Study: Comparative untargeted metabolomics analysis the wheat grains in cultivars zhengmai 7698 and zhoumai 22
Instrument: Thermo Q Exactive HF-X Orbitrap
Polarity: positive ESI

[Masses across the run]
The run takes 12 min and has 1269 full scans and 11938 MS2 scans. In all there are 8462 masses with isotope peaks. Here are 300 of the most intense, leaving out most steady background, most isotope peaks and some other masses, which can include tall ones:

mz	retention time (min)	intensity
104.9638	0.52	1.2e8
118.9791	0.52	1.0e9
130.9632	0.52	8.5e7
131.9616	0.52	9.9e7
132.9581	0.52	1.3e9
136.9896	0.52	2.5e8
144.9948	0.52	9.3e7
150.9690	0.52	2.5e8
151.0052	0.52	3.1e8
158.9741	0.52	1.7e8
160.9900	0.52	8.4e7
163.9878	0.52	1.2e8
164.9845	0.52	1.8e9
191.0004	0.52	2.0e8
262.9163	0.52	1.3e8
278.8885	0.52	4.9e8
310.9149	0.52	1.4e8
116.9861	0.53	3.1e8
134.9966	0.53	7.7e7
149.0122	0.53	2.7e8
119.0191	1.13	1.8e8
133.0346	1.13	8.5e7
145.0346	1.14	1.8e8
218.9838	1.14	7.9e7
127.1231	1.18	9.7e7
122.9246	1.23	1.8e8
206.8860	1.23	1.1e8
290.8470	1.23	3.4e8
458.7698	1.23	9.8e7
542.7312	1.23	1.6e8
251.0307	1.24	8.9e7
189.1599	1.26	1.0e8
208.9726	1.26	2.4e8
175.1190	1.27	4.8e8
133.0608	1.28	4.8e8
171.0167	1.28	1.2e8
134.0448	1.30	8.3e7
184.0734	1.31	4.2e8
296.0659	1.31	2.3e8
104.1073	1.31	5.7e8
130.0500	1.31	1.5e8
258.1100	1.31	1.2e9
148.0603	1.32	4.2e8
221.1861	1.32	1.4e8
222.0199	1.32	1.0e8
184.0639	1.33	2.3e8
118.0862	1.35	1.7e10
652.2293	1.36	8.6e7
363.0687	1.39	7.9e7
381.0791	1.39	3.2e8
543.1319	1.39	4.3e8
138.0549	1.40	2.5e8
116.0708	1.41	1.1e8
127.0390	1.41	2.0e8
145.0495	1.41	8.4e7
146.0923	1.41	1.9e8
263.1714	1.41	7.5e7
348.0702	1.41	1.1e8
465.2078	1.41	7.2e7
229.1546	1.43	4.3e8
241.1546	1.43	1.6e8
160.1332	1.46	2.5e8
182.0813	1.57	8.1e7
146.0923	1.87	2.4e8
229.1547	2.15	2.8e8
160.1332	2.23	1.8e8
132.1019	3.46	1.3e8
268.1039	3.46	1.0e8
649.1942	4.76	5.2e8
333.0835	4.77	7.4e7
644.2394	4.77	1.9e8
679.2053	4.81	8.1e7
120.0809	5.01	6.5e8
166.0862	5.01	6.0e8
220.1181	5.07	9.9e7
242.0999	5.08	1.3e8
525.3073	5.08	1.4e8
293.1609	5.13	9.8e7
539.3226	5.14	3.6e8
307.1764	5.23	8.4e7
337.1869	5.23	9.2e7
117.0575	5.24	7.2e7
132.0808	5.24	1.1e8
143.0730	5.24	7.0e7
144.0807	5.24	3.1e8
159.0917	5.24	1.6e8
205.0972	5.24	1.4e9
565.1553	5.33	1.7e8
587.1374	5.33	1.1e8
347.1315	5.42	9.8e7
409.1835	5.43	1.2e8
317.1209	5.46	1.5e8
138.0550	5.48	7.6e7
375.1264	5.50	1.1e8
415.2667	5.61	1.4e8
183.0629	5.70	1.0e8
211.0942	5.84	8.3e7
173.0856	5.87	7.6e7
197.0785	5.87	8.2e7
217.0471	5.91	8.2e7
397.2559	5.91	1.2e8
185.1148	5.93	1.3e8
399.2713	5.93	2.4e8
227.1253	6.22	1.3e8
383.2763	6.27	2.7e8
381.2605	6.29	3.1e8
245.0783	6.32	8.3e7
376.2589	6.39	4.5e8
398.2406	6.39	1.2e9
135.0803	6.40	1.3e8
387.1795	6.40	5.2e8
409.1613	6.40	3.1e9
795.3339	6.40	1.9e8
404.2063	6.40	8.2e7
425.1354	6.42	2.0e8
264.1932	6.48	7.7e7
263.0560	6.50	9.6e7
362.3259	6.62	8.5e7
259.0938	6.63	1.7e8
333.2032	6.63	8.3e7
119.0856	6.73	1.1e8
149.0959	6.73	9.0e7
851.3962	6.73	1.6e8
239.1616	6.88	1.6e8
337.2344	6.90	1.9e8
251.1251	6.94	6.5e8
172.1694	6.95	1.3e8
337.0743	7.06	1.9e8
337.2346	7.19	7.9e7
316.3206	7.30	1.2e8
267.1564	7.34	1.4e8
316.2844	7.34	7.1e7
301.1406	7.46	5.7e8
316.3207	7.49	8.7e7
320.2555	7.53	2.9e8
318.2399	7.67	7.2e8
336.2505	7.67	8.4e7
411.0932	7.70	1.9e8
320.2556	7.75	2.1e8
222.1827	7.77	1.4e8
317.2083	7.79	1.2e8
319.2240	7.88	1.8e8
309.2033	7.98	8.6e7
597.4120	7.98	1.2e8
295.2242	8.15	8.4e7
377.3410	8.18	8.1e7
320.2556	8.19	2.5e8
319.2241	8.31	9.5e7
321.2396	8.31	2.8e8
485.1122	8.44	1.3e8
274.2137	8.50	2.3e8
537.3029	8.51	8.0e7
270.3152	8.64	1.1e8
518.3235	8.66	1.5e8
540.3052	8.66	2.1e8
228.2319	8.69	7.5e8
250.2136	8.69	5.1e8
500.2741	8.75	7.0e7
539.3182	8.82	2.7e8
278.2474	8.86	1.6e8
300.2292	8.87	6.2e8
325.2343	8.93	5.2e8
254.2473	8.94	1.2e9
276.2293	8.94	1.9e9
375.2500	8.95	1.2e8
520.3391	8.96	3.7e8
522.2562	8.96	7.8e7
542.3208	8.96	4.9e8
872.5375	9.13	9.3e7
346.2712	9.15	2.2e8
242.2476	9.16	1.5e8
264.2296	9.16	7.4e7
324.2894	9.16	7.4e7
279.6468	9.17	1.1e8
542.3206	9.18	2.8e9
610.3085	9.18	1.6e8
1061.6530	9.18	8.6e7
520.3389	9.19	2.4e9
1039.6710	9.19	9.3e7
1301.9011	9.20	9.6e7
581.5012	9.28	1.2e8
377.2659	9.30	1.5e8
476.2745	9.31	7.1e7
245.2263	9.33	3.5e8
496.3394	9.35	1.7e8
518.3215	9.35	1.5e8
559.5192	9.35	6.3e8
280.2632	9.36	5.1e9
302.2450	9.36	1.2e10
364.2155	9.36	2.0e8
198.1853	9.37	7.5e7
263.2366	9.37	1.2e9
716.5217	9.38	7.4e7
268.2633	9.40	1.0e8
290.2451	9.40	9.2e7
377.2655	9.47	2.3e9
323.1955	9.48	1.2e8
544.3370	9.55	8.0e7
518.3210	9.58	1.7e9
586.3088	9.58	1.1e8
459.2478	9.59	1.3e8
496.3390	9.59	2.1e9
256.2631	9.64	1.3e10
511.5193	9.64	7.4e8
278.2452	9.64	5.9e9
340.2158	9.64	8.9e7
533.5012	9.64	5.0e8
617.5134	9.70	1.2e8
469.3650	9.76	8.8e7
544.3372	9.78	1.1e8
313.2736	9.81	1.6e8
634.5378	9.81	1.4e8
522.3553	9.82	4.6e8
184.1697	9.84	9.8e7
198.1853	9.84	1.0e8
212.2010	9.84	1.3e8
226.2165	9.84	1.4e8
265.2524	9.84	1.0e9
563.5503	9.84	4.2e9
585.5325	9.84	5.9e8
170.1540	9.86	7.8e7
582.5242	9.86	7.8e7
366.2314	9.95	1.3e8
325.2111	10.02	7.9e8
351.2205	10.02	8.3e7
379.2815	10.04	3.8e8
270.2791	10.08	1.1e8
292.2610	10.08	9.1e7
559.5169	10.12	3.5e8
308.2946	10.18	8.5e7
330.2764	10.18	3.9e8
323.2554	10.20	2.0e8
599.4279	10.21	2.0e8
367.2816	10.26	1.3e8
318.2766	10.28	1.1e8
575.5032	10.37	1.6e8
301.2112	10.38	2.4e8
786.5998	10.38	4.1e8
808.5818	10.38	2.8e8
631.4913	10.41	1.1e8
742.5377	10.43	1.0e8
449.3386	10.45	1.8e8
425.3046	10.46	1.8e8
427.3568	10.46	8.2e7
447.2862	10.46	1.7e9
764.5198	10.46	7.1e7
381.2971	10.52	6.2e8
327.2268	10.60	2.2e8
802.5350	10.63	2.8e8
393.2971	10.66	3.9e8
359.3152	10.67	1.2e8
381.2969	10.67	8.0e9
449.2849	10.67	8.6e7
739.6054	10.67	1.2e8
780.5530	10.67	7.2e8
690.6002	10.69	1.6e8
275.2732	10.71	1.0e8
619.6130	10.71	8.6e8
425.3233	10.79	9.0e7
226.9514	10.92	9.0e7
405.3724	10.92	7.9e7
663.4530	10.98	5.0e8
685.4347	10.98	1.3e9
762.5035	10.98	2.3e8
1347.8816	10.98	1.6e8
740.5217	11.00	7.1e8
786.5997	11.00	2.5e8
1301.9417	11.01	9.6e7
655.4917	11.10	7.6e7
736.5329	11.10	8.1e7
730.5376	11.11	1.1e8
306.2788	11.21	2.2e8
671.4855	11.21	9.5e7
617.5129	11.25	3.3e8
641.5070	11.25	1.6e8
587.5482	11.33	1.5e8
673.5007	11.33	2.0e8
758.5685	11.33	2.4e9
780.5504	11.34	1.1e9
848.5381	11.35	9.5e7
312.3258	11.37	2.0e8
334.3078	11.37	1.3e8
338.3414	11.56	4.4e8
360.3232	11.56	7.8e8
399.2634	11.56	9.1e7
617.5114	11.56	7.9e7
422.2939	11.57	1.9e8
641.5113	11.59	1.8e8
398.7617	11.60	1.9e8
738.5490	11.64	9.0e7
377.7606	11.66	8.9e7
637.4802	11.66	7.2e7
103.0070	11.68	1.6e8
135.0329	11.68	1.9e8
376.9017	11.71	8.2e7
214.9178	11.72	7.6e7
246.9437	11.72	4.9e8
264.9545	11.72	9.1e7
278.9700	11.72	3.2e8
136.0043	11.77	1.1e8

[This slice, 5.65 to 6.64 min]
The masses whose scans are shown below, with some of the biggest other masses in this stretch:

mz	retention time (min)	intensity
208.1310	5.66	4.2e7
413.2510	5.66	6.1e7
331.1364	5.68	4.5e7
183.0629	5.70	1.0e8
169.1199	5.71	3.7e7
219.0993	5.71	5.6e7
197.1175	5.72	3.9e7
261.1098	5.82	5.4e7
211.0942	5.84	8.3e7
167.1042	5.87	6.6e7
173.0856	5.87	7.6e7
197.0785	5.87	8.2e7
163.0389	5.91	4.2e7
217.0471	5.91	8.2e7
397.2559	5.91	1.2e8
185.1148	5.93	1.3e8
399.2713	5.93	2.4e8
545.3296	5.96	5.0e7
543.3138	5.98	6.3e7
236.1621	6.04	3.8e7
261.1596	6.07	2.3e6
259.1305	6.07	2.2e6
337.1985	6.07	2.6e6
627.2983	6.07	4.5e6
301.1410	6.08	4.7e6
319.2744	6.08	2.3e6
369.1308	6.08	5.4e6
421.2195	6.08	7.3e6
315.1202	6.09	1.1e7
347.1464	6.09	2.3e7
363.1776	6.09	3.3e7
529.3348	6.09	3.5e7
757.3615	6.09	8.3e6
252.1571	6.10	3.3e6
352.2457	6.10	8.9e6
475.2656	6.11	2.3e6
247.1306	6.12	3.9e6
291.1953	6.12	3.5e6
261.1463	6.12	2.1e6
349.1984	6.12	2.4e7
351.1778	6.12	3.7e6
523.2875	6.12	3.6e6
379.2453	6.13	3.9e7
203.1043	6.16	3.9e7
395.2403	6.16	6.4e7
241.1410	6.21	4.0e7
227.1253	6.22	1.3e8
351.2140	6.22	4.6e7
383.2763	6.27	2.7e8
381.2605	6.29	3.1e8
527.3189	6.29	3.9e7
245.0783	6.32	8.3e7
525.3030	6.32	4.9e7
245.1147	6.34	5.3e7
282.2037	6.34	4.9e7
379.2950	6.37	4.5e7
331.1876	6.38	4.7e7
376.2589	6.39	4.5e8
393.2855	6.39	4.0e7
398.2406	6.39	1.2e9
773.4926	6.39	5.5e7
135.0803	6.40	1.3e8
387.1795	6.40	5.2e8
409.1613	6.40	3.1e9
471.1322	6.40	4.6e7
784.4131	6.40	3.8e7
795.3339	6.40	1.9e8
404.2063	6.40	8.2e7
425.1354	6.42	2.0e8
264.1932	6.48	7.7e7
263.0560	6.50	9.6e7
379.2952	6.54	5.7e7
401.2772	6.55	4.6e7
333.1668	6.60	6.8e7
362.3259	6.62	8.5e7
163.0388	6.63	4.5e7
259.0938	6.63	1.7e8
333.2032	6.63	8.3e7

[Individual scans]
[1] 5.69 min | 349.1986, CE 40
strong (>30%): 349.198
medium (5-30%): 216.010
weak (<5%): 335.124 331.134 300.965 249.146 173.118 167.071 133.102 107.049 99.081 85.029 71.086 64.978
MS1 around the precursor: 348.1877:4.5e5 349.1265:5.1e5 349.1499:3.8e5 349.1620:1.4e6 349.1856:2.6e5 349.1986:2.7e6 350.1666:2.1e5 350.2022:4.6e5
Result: Tentative composition C18H30NaO5+. This scan alone may not settle the call. Confidence 0.69. The spectrum may be mixed.
Peak assignments: 349.198 C18H30NaO5+ precursor; 249.146 C13H22NaO3+; 173.118 C9H17O3+; 167.071 C9H11O3+; 133.102 C10H13+; 107.049 C7H7O+; 99.081 C6H11O+; 85.029 C4H5O2+; 71.086 C5H11+

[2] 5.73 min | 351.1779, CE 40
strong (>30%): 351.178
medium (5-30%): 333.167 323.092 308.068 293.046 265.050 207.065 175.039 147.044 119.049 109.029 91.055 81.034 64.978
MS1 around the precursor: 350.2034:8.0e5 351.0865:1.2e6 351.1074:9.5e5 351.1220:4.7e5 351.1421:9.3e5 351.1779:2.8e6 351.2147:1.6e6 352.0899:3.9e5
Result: By mass alone: 91.055 C7H7+, 81.034 C5H5O+. Often a marker: 91.055 (benzyl or tropylium); isomers are possible. The spectrum may be mixed.

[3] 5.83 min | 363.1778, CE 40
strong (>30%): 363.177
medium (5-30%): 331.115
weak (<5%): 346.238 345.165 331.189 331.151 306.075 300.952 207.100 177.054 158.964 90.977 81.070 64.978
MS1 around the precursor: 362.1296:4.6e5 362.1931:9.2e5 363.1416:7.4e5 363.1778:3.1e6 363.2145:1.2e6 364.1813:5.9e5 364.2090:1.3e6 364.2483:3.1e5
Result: Tentative composition C18H28NaO6+. This scan alone may not settle the call.

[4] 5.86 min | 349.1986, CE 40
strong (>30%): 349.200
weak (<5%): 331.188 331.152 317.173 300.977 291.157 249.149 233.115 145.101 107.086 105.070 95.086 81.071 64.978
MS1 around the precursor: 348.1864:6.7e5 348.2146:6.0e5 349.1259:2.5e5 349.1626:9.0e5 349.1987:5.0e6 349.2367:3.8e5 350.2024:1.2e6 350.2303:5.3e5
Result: Tentative composition C18H30NaO5+. Confidence 0.82.
Peak assignments: 349.200 C18H30NaO5+ precursor; 331.188 C18H28NaO4+ (loss of H2O); 317.173 C17H26NaO4+ (loss of CH4O); 291.157 C15H24NaO4+ (loss of C3H6O); 249.149 C15H21O3+; 233.115 C12H18NaO3+; 145.101 C11H13+; 107.086 C8H11+; 105.070 C8H9+; 95.086 C7H11+; 81.071 C6H9+

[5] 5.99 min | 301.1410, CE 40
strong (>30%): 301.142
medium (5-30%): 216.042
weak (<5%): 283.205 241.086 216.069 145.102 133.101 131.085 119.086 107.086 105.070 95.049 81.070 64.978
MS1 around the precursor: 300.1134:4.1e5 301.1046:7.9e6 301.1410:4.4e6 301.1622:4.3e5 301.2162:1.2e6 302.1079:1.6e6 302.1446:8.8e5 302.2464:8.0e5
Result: Tentative composition C16H22NaO4+. Confidence 0.59. The spectrum may be mixed.
Peak assignments: 301.142 C16H22NaO4+ precursor; 145.102 C11H13+; 133.101 C10H13+; 131.085 C10H11+; 119.086 C9H11+; 107.086 C8H11+; 105.070 C8H9+; 95.049 C6H7O+; 81.070 C6H9+

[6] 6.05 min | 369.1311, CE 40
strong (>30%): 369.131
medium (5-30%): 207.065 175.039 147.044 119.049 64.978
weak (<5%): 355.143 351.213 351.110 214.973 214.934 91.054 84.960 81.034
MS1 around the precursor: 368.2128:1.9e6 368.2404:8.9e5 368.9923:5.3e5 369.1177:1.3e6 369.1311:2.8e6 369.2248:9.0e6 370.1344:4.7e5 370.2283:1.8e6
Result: Tentative composition C19H22NaO6+. The call may need more than this one scan. Confidence 0.70. The spectrum may be mixed.
Structure candidates for C19H22O6 [M+Na]+, most likely first: CCC(C)C(=O)OC1c2c(ccc3ccc(=O)oc23)OC(C)(C)C1O: 0.05; CC(C)CC(=O)OC1c2c(ccc3ccc(=O)oc23)OC(C)(C)C1O: 0.03; CCC(C)C(=O)OC1C(O)c2c(ccc3ccc(=O)oc23)OC1(C)C: 0.03; other: 0.89
Peak assignments: 369.131 C19H22NaO6+ precursor; 207.065 C11H11O4+; 175.039 C10H7O3+; 147.044 C9H7O2+; 119.049 C8H7O+; 91.054 C7H7+; 81.034 C5H5O+

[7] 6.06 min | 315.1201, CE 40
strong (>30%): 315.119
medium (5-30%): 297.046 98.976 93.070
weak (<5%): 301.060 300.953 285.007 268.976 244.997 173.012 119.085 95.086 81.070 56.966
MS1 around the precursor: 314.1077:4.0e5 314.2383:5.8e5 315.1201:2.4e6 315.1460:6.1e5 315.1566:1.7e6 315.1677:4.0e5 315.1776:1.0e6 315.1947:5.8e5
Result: By mass alone: 119.085 C9H11+, 95.086 C7H11+, 93.070 C7H9+, 81.070 C6H9+. The spectrum may be mixed.

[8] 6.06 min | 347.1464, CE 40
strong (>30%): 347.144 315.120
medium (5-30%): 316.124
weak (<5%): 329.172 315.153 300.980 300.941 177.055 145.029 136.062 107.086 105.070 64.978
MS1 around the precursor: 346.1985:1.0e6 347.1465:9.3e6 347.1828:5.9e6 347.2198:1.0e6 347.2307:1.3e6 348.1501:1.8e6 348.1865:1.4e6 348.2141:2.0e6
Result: Mass differences fit CH4O to 315.120. Ranked ion formulas (unconfirmed): C12H28O9P+, score 0.52. If right, neutral C12H27O9P, [M+H]+.

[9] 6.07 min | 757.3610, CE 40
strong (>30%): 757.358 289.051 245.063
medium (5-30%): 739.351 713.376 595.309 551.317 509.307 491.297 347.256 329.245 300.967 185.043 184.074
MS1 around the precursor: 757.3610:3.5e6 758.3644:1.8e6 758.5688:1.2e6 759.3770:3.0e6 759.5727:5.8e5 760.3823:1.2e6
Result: Mass differences fit H2O to 739.351, C6H10O5 to 595.309.

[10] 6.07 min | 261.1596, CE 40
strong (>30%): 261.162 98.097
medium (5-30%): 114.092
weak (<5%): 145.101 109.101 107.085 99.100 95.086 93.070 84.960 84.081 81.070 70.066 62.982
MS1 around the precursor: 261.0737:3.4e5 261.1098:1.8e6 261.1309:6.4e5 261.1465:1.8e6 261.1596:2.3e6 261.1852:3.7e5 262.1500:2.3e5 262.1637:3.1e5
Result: Ion C15H21N2O2+, likely [M+H]+ of C15H20N2O2; structure open. Confidence 0.74. The spectrum may be mixed.
Peak assignments: 261.162 C15H21N2O2+ precursor; 114.092 C6H12NO+; 107.085 C8H11+; 98.097 C6H12N+; 95.086 C7H11+; 81.070 C6H9+

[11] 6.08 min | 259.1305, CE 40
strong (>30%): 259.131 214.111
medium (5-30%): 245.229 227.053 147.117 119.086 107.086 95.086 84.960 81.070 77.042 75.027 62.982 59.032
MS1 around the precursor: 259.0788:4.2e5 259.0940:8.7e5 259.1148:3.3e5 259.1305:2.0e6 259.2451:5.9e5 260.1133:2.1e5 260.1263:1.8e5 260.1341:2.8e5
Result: Composition C14H20NaO3+; not identified further. This ion alone may not settle the call. The spectrum may be mixed.

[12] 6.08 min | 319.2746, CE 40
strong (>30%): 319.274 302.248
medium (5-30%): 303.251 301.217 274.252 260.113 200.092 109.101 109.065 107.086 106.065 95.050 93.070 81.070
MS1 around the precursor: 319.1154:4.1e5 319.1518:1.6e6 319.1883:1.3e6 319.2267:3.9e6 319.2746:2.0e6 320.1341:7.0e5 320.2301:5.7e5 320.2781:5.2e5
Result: Tentative composition C20H35N2O+. Confidence 0.83. The spectrum may be mixed.
Structure candidates for C20H34N2O [M+H]+, most likely first: CC1CC2(C)C(CCC3C4CCC(O)C4(C)CCC32)CC1=NN: 0.10; CN1C(=O)CCC2(C)C3CCC4(C)C(CN)CCC4C3CCC12: 0.06; CC1CC(N)C2(C)CCC3C(CCC4N(C)C(=O)CCC34C)C12: 0.04; CC1CC2C3CCC4N(C)C(=O)CCC4(C)C3CCC2(C)C1N: 0.04; other: 0.76
Peak assignments: 319.274 C20H35N2O+ precursor; 302.248 C20H32NO+ (loss of NH3); 109.101 C8H13+; 109.065 C7H9O+; 107.086 C8H11+; 106.065 C7H8N+; 95.050 C6H7O+; 93.070 C7H9+; 81.070 C6H9+

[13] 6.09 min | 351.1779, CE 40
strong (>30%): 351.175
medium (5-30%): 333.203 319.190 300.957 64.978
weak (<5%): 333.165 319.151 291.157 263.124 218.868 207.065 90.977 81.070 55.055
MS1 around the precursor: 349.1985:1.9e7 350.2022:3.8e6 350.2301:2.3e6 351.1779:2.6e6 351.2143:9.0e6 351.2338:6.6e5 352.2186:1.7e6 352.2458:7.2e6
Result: Tentative composition C17H28NaO6+. The spectrum may be mixed.

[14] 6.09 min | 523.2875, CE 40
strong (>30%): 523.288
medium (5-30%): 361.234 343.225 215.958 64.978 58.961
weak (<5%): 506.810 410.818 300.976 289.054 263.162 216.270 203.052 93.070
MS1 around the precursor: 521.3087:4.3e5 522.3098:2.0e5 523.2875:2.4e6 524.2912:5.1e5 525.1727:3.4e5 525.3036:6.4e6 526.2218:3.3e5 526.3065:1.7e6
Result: Tentative composition C26H44NaO9+. This scan alone may not settle the call.

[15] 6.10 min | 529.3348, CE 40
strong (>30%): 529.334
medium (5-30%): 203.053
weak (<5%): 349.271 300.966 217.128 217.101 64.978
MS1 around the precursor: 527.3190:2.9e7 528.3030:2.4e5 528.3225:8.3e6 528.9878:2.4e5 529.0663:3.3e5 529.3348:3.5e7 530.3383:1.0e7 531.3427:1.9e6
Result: Tentative composition C26H50NaO9+. Confidence 0.73.
Peak assignments: 529.334 C26H50NaO9+ precursor; 349.271 C20H38NaO3+; 217.101 C17H13+; 203.053 C6H12NaO6+

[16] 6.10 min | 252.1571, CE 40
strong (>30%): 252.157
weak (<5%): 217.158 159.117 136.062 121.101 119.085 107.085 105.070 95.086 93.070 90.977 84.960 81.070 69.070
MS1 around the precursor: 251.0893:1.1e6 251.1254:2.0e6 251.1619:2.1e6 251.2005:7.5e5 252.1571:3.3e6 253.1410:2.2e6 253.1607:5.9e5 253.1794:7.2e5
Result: Tentative composition C12H23NNaO3+. This ion alone may not settle the call. Confidence 0.76.
Peak assignments: 252.157 C12H23NNaO3+ precursor; 159.117 C12H15+; 121.101 C9H13+; 119.085 C9H11+; 107.085 C8H11+; 105.070 C8H9+; 95.086 C7H11+; 93.070 C7H9+; 81.070 C6H9+; 69.070 C5H9+

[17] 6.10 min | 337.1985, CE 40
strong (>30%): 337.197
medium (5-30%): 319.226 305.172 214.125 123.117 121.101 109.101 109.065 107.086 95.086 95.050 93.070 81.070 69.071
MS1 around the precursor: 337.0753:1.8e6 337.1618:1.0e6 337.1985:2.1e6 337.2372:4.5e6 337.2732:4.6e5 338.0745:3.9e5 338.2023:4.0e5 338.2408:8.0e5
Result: Mass differences fit CH4O to 305.172. By mass alone: 123.117 C9H15+, 121.101 C9H13+, 109.101 C8H13+, 109.065 C7H9O+, 107.086 C8H11+, 95.086 C7H11+, 95.050 C6H7O+, 93.070 C7H9+, 81.070 C6H9+, 69.071 C5H9+. The spectrum may be mixed.

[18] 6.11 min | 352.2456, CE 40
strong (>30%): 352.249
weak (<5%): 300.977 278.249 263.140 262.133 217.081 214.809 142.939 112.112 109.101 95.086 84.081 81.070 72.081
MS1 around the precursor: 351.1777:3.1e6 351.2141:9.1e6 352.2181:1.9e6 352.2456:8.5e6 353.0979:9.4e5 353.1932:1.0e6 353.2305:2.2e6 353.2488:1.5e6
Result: By mass alone: 112.112 C7H14N+, 109.101 C8H13+, 95.086 C7H11+, 84.081 C5H10N+, 81.070 C6H9+, 72.081 C4H10N+. Often a marker: 84.081 (lysine or pipecolate immonium); isomers are possible.

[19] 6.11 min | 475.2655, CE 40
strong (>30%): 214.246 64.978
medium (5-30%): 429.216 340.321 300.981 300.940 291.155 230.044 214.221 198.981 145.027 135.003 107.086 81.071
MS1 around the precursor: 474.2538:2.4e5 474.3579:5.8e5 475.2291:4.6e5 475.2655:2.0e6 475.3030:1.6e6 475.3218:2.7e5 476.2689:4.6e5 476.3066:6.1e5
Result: By mass alone: 107.086 C8H11+, 81.071 C6H9+. The spectrum may be mixed.

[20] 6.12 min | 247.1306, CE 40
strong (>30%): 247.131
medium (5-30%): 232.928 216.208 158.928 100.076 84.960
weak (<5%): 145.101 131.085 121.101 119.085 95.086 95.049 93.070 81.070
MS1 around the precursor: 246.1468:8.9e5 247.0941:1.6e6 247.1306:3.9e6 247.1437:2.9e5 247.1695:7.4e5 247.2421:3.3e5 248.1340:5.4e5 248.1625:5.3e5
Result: Ion C13H20NaO3+, likely [M+Na]+ of C13H20O3; structure open.

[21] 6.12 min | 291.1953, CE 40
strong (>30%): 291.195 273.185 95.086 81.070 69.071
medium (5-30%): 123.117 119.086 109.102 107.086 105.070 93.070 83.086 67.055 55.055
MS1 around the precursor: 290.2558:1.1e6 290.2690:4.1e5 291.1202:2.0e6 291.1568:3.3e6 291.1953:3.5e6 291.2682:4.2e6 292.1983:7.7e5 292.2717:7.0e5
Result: Tentative composition C18H27O3+. Confidence 0.85. The spectrum may be mixed.
Peak assignments: 291.195 C18H27O3+ precursor; 273.185 C18H25O2+ (loss of H2O); 123.117 C9H15+; 119.086 C9H11+; 109.102 C8H13+; 107.086 C8H11+; 105.070 C8H9+; 95.086 C7H11+; 93.070 C7H9+; 83.086 C6H11+; 81.070 C6H9+; 69.071 C5H9+; 67.055 C5H7+; 55.055 C4H7+

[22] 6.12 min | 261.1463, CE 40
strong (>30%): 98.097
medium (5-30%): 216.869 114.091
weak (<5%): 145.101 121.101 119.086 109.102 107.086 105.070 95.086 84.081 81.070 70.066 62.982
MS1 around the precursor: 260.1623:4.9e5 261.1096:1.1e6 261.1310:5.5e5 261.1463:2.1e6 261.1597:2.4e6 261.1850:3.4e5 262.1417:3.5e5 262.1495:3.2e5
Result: By mass alone: 98.097 C6H12N+. The spectrum may be mixed.

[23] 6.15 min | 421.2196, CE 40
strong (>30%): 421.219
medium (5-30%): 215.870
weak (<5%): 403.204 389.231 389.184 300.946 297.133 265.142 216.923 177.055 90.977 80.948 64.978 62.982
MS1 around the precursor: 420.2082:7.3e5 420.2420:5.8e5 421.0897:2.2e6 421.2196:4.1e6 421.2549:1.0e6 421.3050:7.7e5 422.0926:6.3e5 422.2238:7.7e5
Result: Tentative composition C21H34NaO7+. This scan alone may not settle the call. The spectrum may be mixed.

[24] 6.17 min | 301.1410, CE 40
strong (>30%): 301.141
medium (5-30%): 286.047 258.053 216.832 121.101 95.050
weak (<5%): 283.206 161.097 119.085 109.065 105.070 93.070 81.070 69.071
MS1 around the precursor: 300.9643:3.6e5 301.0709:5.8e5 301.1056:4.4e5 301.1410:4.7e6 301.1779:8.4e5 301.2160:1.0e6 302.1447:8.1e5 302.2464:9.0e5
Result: Tentative composition C16H22NaO4+. Confidence 0.63.
Peak assignments: 301.141 C16H22NaO4+ precursor; 161.097 C11H13O+; 121.101 C9H13+; 119.085 C9H11+; 109.065 C7H9O+; 105.070 C8H9+; 95.050 C6H7O+; 93.070 C7H9+; 81.070 C6H9+; 69.071 C5H9+

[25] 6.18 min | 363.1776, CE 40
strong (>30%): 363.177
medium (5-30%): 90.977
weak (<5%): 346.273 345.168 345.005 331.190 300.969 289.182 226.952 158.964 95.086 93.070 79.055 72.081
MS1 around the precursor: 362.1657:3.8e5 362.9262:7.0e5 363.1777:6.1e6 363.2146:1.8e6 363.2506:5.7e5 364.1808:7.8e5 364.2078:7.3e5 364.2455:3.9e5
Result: Tentative composition C18H28NaO6+.

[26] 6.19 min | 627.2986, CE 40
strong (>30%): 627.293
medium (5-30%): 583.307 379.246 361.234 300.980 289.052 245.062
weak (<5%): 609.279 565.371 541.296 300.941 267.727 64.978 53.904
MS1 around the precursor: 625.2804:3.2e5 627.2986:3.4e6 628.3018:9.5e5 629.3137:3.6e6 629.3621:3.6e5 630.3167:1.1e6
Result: No annotation.

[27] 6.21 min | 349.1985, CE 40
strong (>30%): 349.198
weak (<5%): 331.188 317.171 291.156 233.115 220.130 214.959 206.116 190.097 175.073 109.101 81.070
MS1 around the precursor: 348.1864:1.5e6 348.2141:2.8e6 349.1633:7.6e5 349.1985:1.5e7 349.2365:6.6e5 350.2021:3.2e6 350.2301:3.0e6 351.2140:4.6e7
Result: Tentative composition C18H30NaO5+. This scan alone may not settle the call. Confidence 0.76.
Peak assignments: 349.198 C18H30NaO5+ precursor; 331.188 C18H28NaO4+ (loss of H2O); 291.156 C15H24NaO4+ (loss of C3H6O); 233.115 C12H18NaO3+; 175.073 C9H12NaO2+; 109.101 C8H13+; 81.070 C6H9+

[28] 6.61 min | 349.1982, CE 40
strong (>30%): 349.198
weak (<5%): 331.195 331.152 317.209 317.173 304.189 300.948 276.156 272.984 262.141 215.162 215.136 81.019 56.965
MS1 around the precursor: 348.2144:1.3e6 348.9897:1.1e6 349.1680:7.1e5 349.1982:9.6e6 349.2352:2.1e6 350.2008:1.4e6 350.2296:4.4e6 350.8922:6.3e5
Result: Tentative composition C18H30NaO5+. This scan alone may not settle the call.

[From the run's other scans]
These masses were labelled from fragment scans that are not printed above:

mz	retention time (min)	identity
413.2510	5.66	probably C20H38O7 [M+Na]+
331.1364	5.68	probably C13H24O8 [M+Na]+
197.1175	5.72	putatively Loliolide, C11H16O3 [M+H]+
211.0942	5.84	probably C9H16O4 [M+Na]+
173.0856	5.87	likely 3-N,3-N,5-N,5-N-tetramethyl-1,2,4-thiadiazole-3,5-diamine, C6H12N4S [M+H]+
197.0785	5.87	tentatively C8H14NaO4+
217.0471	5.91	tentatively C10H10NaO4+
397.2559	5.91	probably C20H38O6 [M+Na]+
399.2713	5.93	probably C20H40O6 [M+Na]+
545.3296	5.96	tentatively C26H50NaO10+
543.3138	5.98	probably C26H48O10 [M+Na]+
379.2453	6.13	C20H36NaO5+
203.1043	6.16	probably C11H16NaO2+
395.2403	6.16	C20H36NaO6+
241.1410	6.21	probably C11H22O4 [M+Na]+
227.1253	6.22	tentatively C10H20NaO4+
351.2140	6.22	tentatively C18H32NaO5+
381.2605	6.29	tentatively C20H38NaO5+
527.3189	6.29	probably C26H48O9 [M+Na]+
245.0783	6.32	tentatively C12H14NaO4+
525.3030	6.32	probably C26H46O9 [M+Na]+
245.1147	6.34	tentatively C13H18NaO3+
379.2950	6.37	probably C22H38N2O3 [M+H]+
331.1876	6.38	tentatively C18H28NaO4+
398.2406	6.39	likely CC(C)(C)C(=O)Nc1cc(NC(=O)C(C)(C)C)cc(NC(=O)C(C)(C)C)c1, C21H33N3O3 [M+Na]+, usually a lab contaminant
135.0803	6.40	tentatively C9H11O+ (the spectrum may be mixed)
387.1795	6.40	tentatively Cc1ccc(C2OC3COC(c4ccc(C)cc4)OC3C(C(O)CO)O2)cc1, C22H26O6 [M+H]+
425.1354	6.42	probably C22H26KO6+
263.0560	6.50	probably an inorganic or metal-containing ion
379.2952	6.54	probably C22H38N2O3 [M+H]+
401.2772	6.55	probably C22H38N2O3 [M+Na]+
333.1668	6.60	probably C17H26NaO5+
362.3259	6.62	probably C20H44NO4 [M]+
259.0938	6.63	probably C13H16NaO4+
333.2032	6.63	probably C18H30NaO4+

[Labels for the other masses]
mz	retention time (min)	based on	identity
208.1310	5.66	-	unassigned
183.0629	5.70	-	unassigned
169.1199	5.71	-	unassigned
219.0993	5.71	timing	probably [M+Na]+ of the molecule that gives 197.1175 (putatively Loliolide)
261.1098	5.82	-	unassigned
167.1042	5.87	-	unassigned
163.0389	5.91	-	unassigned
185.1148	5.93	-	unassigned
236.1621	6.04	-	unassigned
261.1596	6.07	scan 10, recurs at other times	probably C15H20N2O2 [M+H]+ (the spectrum may be mixed) (perhaps background, or a peak's tail)
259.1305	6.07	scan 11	probably C14H20NaO3+ (the spectrum may be mixed)
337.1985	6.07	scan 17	unassigned
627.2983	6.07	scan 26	unassigned
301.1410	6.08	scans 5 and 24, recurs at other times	tentatively C16H22NaO4+ (the spectrum may be mixed) (perhaps background, or a peak's tail)
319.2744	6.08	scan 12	tentatively C20H35N2O+ (the spectrum may be mixed)
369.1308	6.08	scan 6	tentatively C19H22NaO6+ (the spectrum may be mixed)
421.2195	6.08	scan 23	tentatively C21H34NaO7+ (the spectrum may be mixed)
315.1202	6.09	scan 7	unassigned
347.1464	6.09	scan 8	unassigned
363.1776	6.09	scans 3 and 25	tentatively C18H28NaO6+
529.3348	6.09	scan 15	tentatively C26H50NaO9+
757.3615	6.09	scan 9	unassigned
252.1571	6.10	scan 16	tentatively C12H23NNaO3+
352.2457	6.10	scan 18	unassigned
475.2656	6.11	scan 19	unassigned
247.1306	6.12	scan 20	probably C13H20O3 [M+Na]+
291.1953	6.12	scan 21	tentatively C18H27O3+ (the spectrum may be mixed)
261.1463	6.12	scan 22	unassigned
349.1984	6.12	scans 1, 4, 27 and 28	tentatively C18H30NaO5+ (the spectrum may be mixed)
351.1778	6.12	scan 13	tentatively C17H28NaO6+ (the spectrum may be mixed)
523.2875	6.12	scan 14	tentatively C26H44NaO9+
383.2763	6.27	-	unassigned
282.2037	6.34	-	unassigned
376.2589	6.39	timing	probably [M+H]+ of the molecule that gives 398.2406 (C21H33N3O3), usually a lab contaminant
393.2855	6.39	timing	probably [M+NH4]+ of the molecule that gives 398.2406 (C21H33N3O3), usually a lab contaminant
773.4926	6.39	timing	probably [2M+Na]+ of the molecule that gives 398.2406 (C21H33N3O3), usually a lab contaminant
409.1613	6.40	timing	probably [M+Na]+ of the molecule that gives 387.1795 (C22H26O6)
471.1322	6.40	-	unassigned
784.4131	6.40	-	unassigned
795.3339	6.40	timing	probably [2M+Na]+ of the molecule that gives 387.1795 (C22H26O6)
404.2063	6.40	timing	probably [M+NH4]+ of the molecule that gives 387.1795 (C22H26O6)
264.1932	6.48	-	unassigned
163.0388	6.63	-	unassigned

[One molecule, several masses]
- At 5.72 min, 2 masses probably come from one molecule, putatively Loliolide (C11H16O3): 197.1175 [M+H]+ and 219.0993 [M+Na]+.
- At 6.39 min, 4 masses probably come from one molecule, likely CC(C)(C)C(=O)Nc1cc(NC(=O)C(C)(C)C)cc(NC(=O)C(C)(C)C)c1 (C21H33N3O3), usually a lab contaminant: 398.2406 [M+Na]+, 376.2589 [M+H]+, 393.2855 [M+NH4]+ and 773.4926 [2M+Na]+.
- At 6.40 min, 4 masses probably come from one molecule, tentatively Cc1ccc(C2OC3COC(c4ccc(C)cc4)OC3C(C(O)CO)O2)cc1 (C22H26O6): 387.1795 [M+H]+, 409.1613 [M+Na]+, 404.2063 [M+NH4]+ and 795.3339 [2M+Na]+.